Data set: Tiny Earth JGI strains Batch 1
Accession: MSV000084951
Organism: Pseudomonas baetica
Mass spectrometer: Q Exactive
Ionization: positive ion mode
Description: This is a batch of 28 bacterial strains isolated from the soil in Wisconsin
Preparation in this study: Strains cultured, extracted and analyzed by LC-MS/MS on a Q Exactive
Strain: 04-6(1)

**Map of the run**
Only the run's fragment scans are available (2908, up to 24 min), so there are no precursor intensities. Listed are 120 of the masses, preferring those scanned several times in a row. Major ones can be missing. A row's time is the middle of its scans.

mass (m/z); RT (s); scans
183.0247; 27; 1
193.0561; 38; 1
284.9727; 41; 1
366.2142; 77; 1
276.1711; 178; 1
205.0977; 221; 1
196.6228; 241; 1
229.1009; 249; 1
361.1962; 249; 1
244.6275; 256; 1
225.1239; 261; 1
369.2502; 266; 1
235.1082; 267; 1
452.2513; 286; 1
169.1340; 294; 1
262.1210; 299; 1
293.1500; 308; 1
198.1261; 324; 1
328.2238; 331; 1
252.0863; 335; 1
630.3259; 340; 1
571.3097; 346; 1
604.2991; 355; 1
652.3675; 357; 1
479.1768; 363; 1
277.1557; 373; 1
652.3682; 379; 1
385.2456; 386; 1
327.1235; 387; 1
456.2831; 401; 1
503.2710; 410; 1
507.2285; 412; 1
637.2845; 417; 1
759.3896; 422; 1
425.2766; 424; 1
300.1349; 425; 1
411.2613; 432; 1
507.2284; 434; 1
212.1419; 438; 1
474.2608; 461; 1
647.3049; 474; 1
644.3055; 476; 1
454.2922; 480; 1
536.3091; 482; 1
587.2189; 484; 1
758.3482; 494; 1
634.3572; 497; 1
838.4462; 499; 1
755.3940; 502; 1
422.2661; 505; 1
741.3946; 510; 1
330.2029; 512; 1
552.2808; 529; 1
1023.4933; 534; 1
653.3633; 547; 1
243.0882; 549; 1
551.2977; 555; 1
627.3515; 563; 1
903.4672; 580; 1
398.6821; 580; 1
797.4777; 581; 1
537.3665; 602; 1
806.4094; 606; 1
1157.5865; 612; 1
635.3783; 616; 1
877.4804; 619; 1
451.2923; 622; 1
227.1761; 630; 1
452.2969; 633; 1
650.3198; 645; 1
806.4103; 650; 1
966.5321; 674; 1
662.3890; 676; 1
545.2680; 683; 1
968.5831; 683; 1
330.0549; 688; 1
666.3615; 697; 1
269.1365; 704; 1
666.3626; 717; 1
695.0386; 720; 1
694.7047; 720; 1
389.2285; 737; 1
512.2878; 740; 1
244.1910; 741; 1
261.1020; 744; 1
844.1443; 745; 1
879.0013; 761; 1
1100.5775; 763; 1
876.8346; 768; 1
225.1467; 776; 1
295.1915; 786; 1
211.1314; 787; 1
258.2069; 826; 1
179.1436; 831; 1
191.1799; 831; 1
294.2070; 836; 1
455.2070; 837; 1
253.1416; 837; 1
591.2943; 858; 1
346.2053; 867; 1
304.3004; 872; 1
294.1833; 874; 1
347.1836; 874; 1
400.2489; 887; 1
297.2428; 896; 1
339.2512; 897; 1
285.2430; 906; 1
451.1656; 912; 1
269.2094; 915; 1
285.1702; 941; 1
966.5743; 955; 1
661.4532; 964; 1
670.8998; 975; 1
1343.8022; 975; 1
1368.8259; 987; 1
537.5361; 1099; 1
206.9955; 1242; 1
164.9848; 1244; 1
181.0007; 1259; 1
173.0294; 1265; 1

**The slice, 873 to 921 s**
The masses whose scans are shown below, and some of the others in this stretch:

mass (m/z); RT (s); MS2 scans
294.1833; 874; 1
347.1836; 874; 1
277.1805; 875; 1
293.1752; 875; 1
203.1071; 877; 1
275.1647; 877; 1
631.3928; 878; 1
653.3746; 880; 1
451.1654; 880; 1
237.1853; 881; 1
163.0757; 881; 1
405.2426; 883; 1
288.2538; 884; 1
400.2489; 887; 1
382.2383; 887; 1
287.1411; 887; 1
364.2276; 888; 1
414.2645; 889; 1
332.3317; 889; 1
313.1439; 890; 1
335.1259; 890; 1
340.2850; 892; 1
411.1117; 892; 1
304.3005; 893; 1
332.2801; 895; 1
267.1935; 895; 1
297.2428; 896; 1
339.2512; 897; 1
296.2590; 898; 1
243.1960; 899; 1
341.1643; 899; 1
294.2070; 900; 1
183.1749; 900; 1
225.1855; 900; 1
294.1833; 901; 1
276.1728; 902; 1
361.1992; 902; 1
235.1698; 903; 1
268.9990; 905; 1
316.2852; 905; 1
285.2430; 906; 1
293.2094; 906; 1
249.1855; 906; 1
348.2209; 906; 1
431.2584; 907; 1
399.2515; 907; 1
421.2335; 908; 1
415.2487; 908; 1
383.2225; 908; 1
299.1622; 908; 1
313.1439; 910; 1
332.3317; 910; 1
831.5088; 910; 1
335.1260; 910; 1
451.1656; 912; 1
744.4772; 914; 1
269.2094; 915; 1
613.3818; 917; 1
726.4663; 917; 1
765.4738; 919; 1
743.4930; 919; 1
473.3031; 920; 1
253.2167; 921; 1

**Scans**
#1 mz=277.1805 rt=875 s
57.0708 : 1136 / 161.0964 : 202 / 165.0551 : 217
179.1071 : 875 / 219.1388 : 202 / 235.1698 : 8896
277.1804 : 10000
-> The ion is C17H25O3+. Estimated probability 0.99.
Assigned peaks: 277.1804: C17H25O3+ (precursor) | 235.1698: C15H23O2+ | 179.1071: C11H15O2+ | 57.0708: C4H9+

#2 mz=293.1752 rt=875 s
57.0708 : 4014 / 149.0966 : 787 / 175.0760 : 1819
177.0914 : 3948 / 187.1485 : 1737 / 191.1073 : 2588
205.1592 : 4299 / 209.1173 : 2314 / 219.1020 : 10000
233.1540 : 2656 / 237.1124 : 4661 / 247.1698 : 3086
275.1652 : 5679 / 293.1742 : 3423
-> The ion is C17H25O4+. Estimated probability 0.97.
Assigned peaks: 293.1742: C17H25O4+ (precursor) | 275.1652: C17H23O3+ | 247.1698: C16H23O2+ | 237.1124: C13H17O4+ | 233.1540: C15H21O2+ | 219.1020: C13H15O3+ | 209.1173: C12H17O3+ | 205.1592: C14H21O+ | 191.1073: C12H15O2+ | 187.1485: C14H19+ | 177.0914: C11H13O2+ | 175.0760: C11H11O2+ | 149.0966: C10H13O+ | 57.0708: C4H9+

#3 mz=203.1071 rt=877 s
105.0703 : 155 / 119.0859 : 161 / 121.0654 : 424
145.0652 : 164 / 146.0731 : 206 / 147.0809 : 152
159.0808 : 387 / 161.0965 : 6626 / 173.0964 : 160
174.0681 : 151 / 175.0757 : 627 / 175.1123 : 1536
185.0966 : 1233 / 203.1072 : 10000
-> The ion is C13H15O2+. Estimated probability 0.97.
Assigned peaks: 203.1072: C13H15O2+ (precursor) | 185.0966: C13H13O+ | 175.1123: C12H15O+ | 175.0757: C11H11O2+ | 161.0965: C11H13O+ | 159.0808: C11H11O+ | 121.0654: C8H9O+

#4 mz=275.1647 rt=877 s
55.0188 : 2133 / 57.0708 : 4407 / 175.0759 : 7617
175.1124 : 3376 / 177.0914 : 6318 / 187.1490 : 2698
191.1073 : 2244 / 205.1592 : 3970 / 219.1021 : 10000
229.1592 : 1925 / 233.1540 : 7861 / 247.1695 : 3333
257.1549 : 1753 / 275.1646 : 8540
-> The ion is C17H23O3+. Estimated probability 0.99.
Assigned peaks: 275.1646: C17H23O3+ (precursor) | 257.1549: C17H21O2+ | 247.1695: C16H23O2+ | 233.1540: C15H21O2+ | 229.1592: C16H21O+ | 219.1021: C13H15O3+ | 205.1592: C14H21O+ | 191.1073: C12H15O2+ | 187.1490: C14H19+ | 177.0914: C11H13O2+ | 175.1124: C12H15O+ | 175.0759: C11H11O2+ | 57.0708: C4H9+ | 55.0188: C3H3O+

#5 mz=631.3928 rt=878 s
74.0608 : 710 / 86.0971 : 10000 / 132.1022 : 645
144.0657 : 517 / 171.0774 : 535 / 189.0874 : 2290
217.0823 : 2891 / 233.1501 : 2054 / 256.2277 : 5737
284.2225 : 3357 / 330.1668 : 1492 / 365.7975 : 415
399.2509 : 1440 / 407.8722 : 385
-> Fragments with one fitting formula: 171.0774 C7H11N2O3+, 144.0657 C6H10NO3+, 132.1022 C6H14NO2+, 86.0971 C5H12N+. Ranked ion formulas (unconfirmed): C30H55N4O10+, score 0.10. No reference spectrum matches.

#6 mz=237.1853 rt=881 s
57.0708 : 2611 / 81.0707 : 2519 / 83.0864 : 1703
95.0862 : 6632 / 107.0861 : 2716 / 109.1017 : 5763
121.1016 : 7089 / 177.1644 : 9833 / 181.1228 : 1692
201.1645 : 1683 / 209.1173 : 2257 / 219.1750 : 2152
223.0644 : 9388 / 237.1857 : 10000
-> The ion is C15H25O2+. Estimated probability 1.00.
Assigned peaks: 237.1857: C15H25O2+ (precursor) | 219.1750: C15H23O+ | 201.1645: C15H21+ | 181.1228: C11H17O2+ | 177.1644: C13H21+ | 121.1016: C9H13+ | 109.1017: C8H13+ | 107.0861: C8H11+ | 95.0862: C7H11+ | 83.0864: C6H11+ | 81.0707: C6H9+ | 57.0708: C4H9+

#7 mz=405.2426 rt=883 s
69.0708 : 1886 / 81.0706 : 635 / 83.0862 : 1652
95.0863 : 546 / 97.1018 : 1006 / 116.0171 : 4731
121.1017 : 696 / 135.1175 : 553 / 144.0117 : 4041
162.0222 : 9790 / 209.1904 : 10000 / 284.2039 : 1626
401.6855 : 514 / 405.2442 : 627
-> Best ion formula, uncertain: C19H37N2O5S+. Estimated probability 0.69. Class: Carboxylic acids and derivatives.
Assigned peaks: 405.2442: C19H37N2O5S+ (precursor) | 209.1904: C14H25O+ | 162.0222: C5H8NO3S+ | 144.0117: C5H6NO2S+ | 135.1175: C10H15+ | 121.1017: C9H13+ | 116.0171: C4H6NOS+ | 97.1018: C7H13+ | 95.0863: C7H11+ | 83.0862: C6H11+ | 81.0706: C6H9+ | 69.0708: C5H9+
Ranked candidates for C19H36N2O5S [M+H]+: CCCCCCCCCCCC(O)CC(=O)NC(CS)C(=O)NCC(=O)O (in silico): 0.16 | not listed: 0.84

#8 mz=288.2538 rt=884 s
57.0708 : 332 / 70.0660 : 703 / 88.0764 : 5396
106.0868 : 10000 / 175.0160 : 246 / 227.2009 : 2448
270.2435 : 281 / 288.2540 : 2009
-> [M+H]+ of Lauryl diethanolamide (C16H33NO3); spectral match. CCCCCCCCCCCC(=O)N(CCO)CCO Chain, branch and double-bond positions are not determined. Compound class: Lipids and lipid-like molecules > Fatty Acyls.
Assigned peaks: 288.2540: C16H34NO3+ (precursor) | 270.2435: C16H32NO2+ | 227.2009: C14H27O2+ | 106.0868: C4H12NO2+ | 88.0764: C4H10NO+ | 70.0660: C4H8N+

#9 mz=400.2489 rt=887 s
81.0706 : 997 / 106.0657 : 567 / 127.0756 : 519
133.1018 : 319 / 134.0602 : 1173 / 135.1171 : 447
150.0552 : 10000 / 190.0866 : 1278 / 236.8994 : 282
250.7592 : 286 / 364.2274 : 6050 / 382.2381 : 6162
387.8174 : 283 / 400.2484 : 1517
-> The ion is C24H34NO4+. Estimated probability 0.99.
Assigned peaks: 400.2484: C24H34NO4+ (precursor) | 382.2381: C24H32NO3+ | 364.2274: C24H30NO2+ | 190.0866: C11H12NO2+ | 150.0552: C8H8NO2+ | 135.1171: C10H15+ | 134.0602: C8H8NO+ | 127.0756: C7H11O2+ | 106.0657: C7H8N+ | 81.0706: C6H9+

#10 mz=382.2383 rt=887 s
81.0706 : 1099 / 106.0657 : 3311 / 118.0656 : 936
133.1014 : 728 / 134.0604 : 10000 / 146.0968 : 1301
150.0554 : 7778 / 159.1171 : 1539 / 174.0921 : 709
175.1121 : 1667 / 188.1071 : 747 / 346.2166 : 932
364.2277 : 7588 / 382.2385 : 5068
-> The ion is C24H32NO3+. Estimated probability 0.99.
Assigned peaks: 382.2385: C24H32NO3+ (precursor) | 364.2277: C24H30NO2+ | 188.1071: C12H14NO+ | 175.1121: C12H15O+ | 174.0921: C11H12NO+ | 159.1171: C12H15+ | 150.0554: C8H8NO2+ | 146.0968: C10H12N+ | 134.0604: C8H8NO+ | 133.1014: C10H13+ | 118.0656: C8H8N+ | 106.0657: C7H8N+ | 81.0706: C6H9+

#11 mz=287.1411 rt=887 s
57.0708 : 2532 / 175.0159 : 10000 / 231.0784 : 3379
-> Likely formula C14H23O4P ([M+H]+, ion C14H24O4P+). Estimated probability 0.99.
Assigned peaks: 231.0784: C10H16O4P+ | 175.0159: C6H8O4P+ | 57.0708: C4H9+

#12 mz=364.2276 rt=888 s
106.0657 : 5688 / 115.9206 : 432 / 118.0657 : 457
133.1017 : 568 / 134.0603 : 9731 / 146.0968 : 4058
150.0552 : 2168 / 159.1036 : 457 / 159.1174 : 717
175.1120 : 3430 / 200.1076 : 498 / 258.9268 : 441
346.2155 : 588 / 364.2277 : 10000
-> The ion is C24H30NO2+. Estimated probability 0.99.
Assigned peaks: 364.2277: C24H30NO2+ (precursor) | 200.1076: C13H14NO+ | 175.1120: C12H15O+ | 159.1174: C12H15+ | 150.0552: C8H8NO2+ | 146.0968: C10H12N+ | 134.0603: C8H8NO+ | 133.1017: C10H13+ | 118.0657: C8H8N+ | 106.0657: C7H8N+

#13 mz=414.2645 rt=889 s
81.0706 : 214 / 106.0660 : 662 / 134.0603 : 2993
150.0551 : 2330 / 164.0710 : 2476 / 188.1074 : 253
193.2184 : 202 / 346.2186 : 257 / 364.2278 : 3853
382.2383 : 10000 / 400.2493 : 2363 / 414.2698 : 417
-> The ion is C25H36NO4+. Estimated probability 0.99.
Assigned peaks: 414.2698: C25H36NO4+ (precursor) | 400.2493: C24H34NO4+ | 382.2383: C24H32NO3+ | 364.2278: C24H30NO2+ | 164.0710: C9H10NO2+ | 150.0551: C8H8NO2+ | 134.0603: C8H8NO+ | 106.0660: C7H8N+

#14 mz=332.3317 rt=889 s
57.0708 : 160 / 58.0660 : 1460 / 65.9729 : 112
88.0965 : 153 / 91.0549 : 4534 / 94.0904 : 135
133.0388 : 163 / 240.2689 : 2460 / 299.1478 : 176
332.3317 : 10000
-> [M]+ of C23H42N: Benzyl-dimethyl-tetradecylammonium, CCCCCCCCCCCCCC[N+](C)(C)Cc1ccccc1, or an isomer much like it. Estimated probability 0.96.
Assigned peaks: 332.3317: C23H42N+ (precursor) | 240.2689: C16H34N+ | 91.0549: C7H7+ | 58.0660: C3H8N+

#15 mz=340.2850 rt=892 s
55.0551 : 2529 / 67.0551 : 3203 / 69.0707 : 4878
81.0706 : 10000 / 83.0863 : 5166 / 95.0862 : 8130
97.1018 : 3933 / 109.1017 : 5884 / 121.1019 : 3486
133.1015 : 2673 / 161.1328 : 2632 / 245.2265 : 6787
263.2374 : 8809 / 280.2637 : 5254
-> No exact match. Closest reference: Neodihydroprotolichesterinic acid, CC1C(=O)OC(CCCCCCCCCC(C)(C)C)C1C(=O)O ([M+CH3CN+H]+ 368.2795), shifted by -27.9949 (-CO). 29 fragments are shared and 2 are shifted. Formula C18H34O3, [M+CH3CN+H]+. The link is tentative.
Assigned peaks: 263.2374: C18H31O+ | 245.2265: C18H29+ | 161.1328: C12H17+ | 133.1015: C10H13+ | 121.1019: C9H13+ | 109.1017: C8H13+ | 97.1018: C7H13+ | 95.0862: C7H11+ | 83.0863: C6H11+ | 81.0706: C6H9+ | 69.0707: C5H9+ | 67.0551: C5H7+ | 55.0551: C4H7+

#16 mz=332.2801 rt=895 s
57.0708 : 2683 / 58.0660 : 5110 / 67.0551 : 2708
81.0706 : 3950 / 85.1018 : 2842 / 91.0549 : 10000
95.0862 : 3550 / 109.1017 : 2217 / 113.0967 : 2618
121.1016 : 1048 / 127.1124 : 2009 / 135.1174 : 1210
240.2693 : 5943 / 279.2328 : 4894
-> The ion is C18H38NO4+. Estimated probability 0.97.
Assigned peaks: 279.2328: C18H31O2+ | 240.2693: C16H34N+ | 135.1174: C10H15+ | 127.1124: C8H15O+ | 121.1016: C9H13+ | 113.0967: C7H13O+ | 109.1017: C8H13+ | 95.0862: C7H11+ | 91.0549: C7H7+ | 85.1018: C6H13+ | 81.0706: C6H9+ | 67.0551: C5H7+ | 57.0708: C4H9+

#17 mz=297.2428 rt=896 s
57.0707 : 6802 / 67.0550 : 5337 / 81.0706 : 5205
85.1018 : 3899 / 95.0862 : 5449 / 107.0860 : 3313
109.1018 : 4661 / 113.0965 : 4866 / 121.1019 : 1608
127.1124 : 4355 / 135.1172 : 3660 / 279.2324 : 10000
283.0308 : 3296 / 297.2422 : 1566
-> The ion is C18H33O3+. Estimated probability 1.00.
Assigned peaks: 297.2422: C18H33O3+ (precursor) | 279.2324: C18H31O2+ | 135.1172: C10H15+ | 127.1124: C8H15O+ | 121.1019: C9H13+ | 113.0965: C7H13O+ | 109.1018: C8H13+ | 107.0860: C8H11+ | 95.0862: C7H11+ | 85.1018: C6H13+ | 81.0706: C6H9+ | 67.0550: C5H7+ | 57.0707: C4H9+

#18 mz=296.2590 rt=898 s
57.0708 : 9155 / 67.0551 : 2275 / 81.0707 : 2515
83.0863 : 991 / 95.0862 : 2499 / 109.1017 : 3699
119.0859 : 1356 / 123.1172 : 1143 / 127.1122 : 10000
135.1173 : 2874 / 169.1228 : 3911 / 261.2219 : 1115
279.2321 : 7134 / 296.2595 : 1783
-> The ion is C18H34NO2+. Estimated probability 0.99.
Assigned peaks: 296.2595: C18H34NO2+ (precursor) | 279.2321: C18H31O2+ | 261.2219: C18H29O+ | 169.1228: C10H17O2+ | 135.1173: C10H15+ | 127.1122: C8H15O+ | 123.1172: C9H15+ | 119.0859: C9H11+ | 109.1017: C8H13+ | 95.0862: C7H11+ | 83.0863: C6H11+ | 81.0707: C6H9+ | 67.0551: C5H7+ | 57.0708: C4H9+

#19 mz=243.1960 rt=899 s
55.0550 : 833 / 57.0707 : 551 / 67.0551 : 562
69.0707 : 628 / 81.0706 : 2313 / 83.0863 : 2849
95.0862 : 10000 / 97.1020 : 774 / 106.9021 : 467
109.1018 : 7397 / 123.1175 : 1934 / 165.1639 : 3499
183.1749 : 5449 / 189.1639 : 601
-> The ion is C14H27O3+. Estimated probability 1.00.
Assigned peaks: 189.1639: C14H21+ | 183.1749: C12H23O+ | 165.1639: C12H21+ | 123.1175: C9H15+ | 109.1018: C8H13+ | 97.1020: C7H13+ | 95.0862: C7H11+ | 83.0863: C6H11+ | 81.0706: C6H9+ | 69.0707: C5H9+ | 67.0551: C5H7+ | 57.0707: C4H9+ | 55.0550: C4H7+
Ranked candidates for C14H26O3 [M+H]+: [(Z)-12-hydroxydodec-9-enyl] acetate, CC(=O)OCCCCCCCCC=CCCO: 0.15 | not listed: 0.85

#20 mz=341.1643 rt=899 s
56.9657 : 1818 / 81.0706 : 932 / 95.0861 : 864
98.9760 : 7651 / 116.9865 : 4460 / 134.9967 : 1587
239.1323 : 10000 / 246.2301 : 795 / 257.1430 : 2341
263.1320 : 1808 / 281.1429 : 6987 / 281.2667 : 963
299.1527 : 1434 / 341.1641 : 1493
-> Reads as calcium adduct ion (CaC16H29O5+). Estimated probability 0.50.

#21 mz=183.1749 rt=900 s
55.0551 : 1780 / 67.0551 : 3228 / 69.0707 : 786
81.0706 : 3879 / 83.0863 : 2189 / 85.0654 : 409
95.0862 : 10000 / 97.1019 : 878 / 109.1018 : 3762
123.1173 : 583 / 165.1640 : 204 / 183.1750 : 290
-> The ion is C12H23O+. Estimated probability 1.00.
Assigned peaks: 183.1750: C12H23O+ (precursor) | 123.1173: C9H15+ | 109.1018: C8H13+ | 97.1019: C7H13+ | 95.0862: C7H11+ | 85.0654: C5H9O+ | 83.0863: C6H11+ | 81.0706: C6H9+ | 69.0707: C5H9+ | 67.0551: C5H7+ | 55.0551: C4H7+

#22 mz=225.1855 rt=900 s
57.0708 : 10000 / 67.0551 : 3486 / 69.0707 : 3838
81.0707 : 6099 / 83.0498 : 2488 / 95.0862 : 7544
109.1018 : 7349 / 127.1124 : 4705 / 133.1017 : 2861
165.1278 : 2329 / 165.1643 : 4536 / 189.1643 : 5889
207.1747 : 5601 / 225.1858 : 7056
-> The ion is C14H25O2+. Estimated probability 1.00.
Assigned peaks: 225.1858: C14H25O2+ (precursor) | 207.1747: C14H23O+ | 189.1643: C14H21+ | 165.1643: C12H21+ | 165.1278: C11H17O+ | 127.1124: C8H15O+ | 109.1018: C8H13+ | 95.0862: C7H11+ | 83.0498: C5H7O+ | 81.0707: C6H9+ | 69.0707: C5H9+ | 67.0551: C5H7+ | 57.0708: C4H9+

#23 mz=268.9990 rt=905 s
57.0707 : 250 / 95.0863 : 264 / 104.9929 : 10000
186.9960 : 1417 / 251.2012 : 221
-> Reads as salt cluster ion (C6H9O6Na4+). Estimated probability 0.97.

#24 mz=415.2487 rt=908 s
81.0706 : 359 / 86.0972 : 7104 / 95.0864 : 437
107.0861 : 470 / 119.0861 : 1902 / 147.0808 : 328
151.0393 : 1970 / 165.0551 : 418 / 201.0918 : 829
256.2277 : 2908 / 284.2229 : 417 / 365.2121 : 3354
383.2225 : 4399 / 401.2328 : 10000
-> Neutral losses: CH4O to 383.2225. Fragments with one fitting formula: 119.0861 C9H11+, 86.0972 C5H12N+. No confident formula. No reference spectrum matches.

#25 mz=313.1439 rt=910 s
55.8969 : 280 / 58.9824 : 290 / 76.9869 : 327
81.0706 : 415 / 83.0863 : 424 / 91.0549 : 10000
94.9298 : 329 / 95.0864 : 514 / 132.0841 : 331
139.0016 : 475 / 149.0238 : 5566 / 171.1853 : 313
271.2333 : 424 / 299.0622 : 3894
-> [M+H]+ of C19H20O4; probably Benzyl butyl phthalate, CCCCOC(=O)c1ccccc1C(=O)OCc1ccccc1 or a near isomer. Estimated probability 0.80. Class: Benzene and substituted derivatives.
Assigned peaks: 149.0238: C8H5O3+ | 95.0864: C7H11+ | 91.0549: C7H7+ | 83.0863: C6H11+ | 81.0706: C6H9+

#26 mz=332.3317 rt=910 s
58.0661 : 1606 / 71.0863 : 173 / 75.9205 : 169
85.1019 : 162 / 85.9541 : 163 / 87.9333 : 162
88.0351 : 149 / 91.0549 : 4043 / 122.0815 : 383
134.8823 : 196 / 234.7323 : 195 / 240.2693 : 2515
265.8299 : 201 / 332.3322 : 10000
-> [M]+ of C23H42N: Benzyl-dimethyl-tetradecylammonium, CCCCCCCCCCCCCC[N+](C)(C)Cc1ccccc1, or an isomer much like it. Estimated probability 0.94. Class: Benzene and substituted derivatives.
Assigned peaks: 332.3322: C23H42N+ (precursor) | 240.2693: C16H34N+ | 91.0549: C7H7+ | 85.1019: C6H13+ | 71.0863: C5H11+ | 58.0661: C3H8N+

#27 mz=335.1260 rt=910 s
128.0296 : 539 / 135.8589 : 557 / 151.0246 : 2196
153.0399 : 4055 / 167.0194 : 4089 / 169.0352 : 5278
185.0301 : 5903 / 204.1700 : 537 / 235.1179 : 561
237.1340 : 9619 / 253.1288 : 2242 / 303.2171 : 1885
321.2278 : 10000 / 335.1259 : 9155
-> Elutes with scan 25, and together they fit one molecule, C19H20O4, as [M+H]+ there and [M+Na]+ here. So this ion is probably C19H20NaO4+.

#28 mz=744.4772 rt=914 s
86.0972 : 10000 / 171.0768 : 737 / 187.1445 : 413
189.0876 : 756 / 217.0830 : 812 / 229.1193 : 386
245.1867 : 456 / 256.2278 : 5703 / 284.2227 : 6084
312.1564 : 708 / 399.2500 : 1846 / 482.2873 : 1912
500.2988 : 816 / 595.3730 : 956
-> Likely formula C36H65N5O11 ([M+H]+, ion C36H66N5O11+). Estimated probability 0.80.
Assigned peaks: 595.3730: C30H51N4O8+ | 500.2988: C24H42N3O8+ | 482.2873: C24H40N3O7+ | 399.2500: C20H35N2O6+ | 312.1564: C14H22N3O5+ | 284.2227: C16H30NO3+ | 256.2278: C15H30NO2+ | 245.1867: C12H25N2O3+ | 217.0830: C8H13N2O5+ | 189.0876: C7H13N2O4+ | 187.1445: C9H19N2O2+ | 171.0768: C7H11N2O3+ | 86.0972: C5H12N+

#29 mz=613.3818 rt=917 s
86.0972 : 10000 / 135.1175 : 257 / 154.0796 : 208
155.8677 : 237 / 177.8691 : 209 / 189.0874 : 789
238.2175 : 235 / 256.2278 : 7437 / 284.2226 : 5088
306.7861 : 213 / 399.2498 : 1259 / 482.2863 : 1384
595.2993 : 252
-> Fragments with one fitting formula: 86.0972 C5H12N+. Ranked ion formulas (unconfirmed): C30H53N4O9+, score 0.24. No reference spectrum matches.

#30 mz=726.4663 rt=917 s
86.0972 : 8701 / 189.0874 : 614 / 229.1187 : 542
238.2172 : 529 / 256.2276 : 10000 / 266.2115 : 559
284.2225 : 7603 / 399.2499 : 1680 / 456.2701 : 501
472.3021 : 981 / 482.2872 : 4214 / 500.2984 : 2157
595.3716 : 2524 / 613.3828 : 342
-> Elutes with scan 28, and the two masses fit one molecule, C36H65N5O11, as [M+H]+ there and [M+H-H2O]+ here. The ion is then C36H64N5O10+.
Assigned peaks: 595.3716: C30H51N4O8+ | 500.2984: C24H42N3O8+ | 482.2872: C24H40N3O7+ | 472.3021: C23H42N3O7+ | 399.2499: C20H35N2O6+ | 284.2225: C16H30NO3+ | 266.2115: C16H28NO2+ | 256.2276: C15H30NO2+ | 238.2172: C15H28NO+ | 229.1187: C10H17N2O4+ | 189.0874: C7H13N2O4+ | 86.0972: C5H12N+

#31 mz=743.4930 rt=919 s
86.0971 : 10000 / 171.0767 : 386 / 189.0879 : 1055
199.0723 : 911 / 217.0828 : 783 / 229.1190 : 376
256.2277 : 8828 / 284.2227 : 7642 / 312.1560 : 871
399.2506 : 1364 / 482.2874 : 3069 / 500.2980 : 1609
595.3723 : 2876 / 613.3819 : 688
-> Fragments with one fitting formula: 86.0971 C5H12N+. No confident formula. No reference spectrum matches.

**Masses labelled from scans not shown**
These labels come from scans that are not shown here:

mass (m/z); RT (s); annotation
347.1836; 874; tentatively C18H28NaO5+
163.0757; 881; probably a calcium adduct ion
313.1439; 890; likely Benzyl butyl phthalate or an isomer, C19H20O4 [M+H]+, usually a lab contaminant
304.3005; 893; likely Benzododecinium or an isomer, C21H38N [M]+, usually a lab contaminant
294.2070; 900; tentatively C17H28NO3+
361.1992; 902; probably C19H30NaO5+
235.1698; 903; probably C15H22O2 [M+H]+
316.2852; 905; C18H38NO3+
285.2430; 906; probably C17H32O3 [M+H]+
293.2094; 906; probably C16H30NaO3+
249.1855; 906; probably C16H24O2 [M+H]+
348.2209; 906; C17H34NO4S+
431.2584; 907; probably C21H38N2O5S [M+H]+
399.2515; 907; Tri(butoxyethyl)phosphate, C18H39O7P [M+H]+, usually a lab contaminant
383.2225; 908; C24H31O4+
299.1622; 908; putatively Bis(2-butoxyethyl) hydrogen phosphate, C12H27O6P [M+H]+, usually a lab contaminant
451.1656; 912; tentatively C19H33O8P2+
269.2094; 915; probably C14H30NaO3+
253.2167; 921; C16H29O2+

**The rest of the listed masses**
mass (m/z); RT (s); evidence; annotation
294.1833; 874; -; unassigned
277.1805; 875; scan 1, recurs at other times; C17H25O3+ (perhaps background, or a peak's tail)
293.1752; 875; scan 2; C17H25O4+
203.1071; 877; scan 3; C13H15O2+
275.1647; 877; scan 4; C17H23O3+
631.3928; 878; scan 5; unassigned
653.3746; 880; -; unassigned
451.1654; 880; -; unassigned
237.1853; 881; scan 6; C15H25O2+
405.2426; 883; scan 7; tentatively C19H37N2O5S+
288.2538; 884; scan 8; putatively Lauryl diethanolamide or an isomer, C16H33NO3 [M+H]+, usually a lab contaminant
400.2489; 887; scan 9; C24H34NO4+
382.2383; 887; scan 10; C24H32NO3+
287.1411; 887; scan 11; probably C14H23O4P [M+H]+
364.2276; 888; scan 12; C24H30NO2+
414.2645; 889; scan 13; C25H36NO4+
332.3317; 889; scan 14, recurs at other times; Benzyl-dimethyl-tetradecylammonium or an isomer, C23H42N [M]+, usually a lab contaminant (perhaps background, or a peak's tail)
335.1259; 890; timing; probably [M+Na]+ of the molecule that gives 313.1439 (likely Benzyl butyl phthalate or an isomer), usually a lab contaminant
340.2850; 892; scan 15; probably C18H34O3 [M+CH3CN+H]+
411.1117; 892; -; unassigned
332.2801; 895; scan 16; C18H38NO4+
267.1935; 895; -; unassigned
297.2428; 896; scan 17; C18H33O3+
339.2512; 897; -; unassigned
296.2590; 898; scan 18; C18H34NO2+
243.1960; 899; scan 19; C14H27O3+
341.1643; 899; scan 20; probably a calcium adduct ion
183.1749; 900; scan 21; C12H23O+
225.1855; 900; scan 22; C14H25O2+
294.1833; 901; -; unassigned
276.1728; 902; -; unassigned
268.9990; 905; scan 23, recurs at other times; probably a salt cluster ion (perhaps background, or a peak's tail)
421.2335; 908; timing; probably [M+Na]+ of the molecule that gives 399.2515 (Tri(butoxyethyl)phosphate), usually a lab contaminant
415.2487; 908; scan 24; unassigned
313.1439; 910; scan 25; likely Benzyl butyl phthalate or an isomer, C19H20O4 [M+H]+, usually a lab contaminant
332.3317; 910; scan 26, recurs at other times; Benzyl-dimethyl-tetradecylammonium or an isomer, C23H42N [M]+, usually a lab contaminant (perhaps background, or a peak's tail)
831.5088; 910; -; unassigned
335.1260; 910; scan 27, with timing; probably [M+Na]+ of the molecule that gives 313.1439 (likely Benzyl butyl phthalate or an isomer), usually a lab contaminant
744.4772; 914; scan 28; probably C36H65N5O11 [M+H]+
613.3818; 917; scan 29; unassigned
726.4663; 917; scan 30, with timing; probably [M+H-H2O]+ of the molecule that gives 744.4772 (C36H65N5O11)
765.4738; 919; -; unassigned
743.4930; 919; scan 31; unassigned
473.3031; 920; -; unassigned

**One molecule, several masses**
- At 890 s, 2 masses probably come from one molecule, likely Benzyl butyl phthalate or an isomer (C19H20O4), usually a lab contaminant: 313.1439 [M+H]+ and 335.1259 [M+Na]+.
- At 907 s, 2 masses probably come from one molecule, Tri(butoxyethyl)phosphate (C18H39O7P), usually a lab contaminant: 399.2515 [M+H]+ and 421.2335 [M+Na]+.
- At 910 s, 2 masses probably come from one molecule, likely Benzyl butyl phthalate or an isomer (C19H20O4), usually a lab contaminant: 313.1439 [M+H]+ and 335.1260 [M+Na]+.
- At 914 s, 2 masses probably come from one molecule, C36H65N5O11: 744.4772 [M+H]+ and 726.4663 [M+H-H2O]+.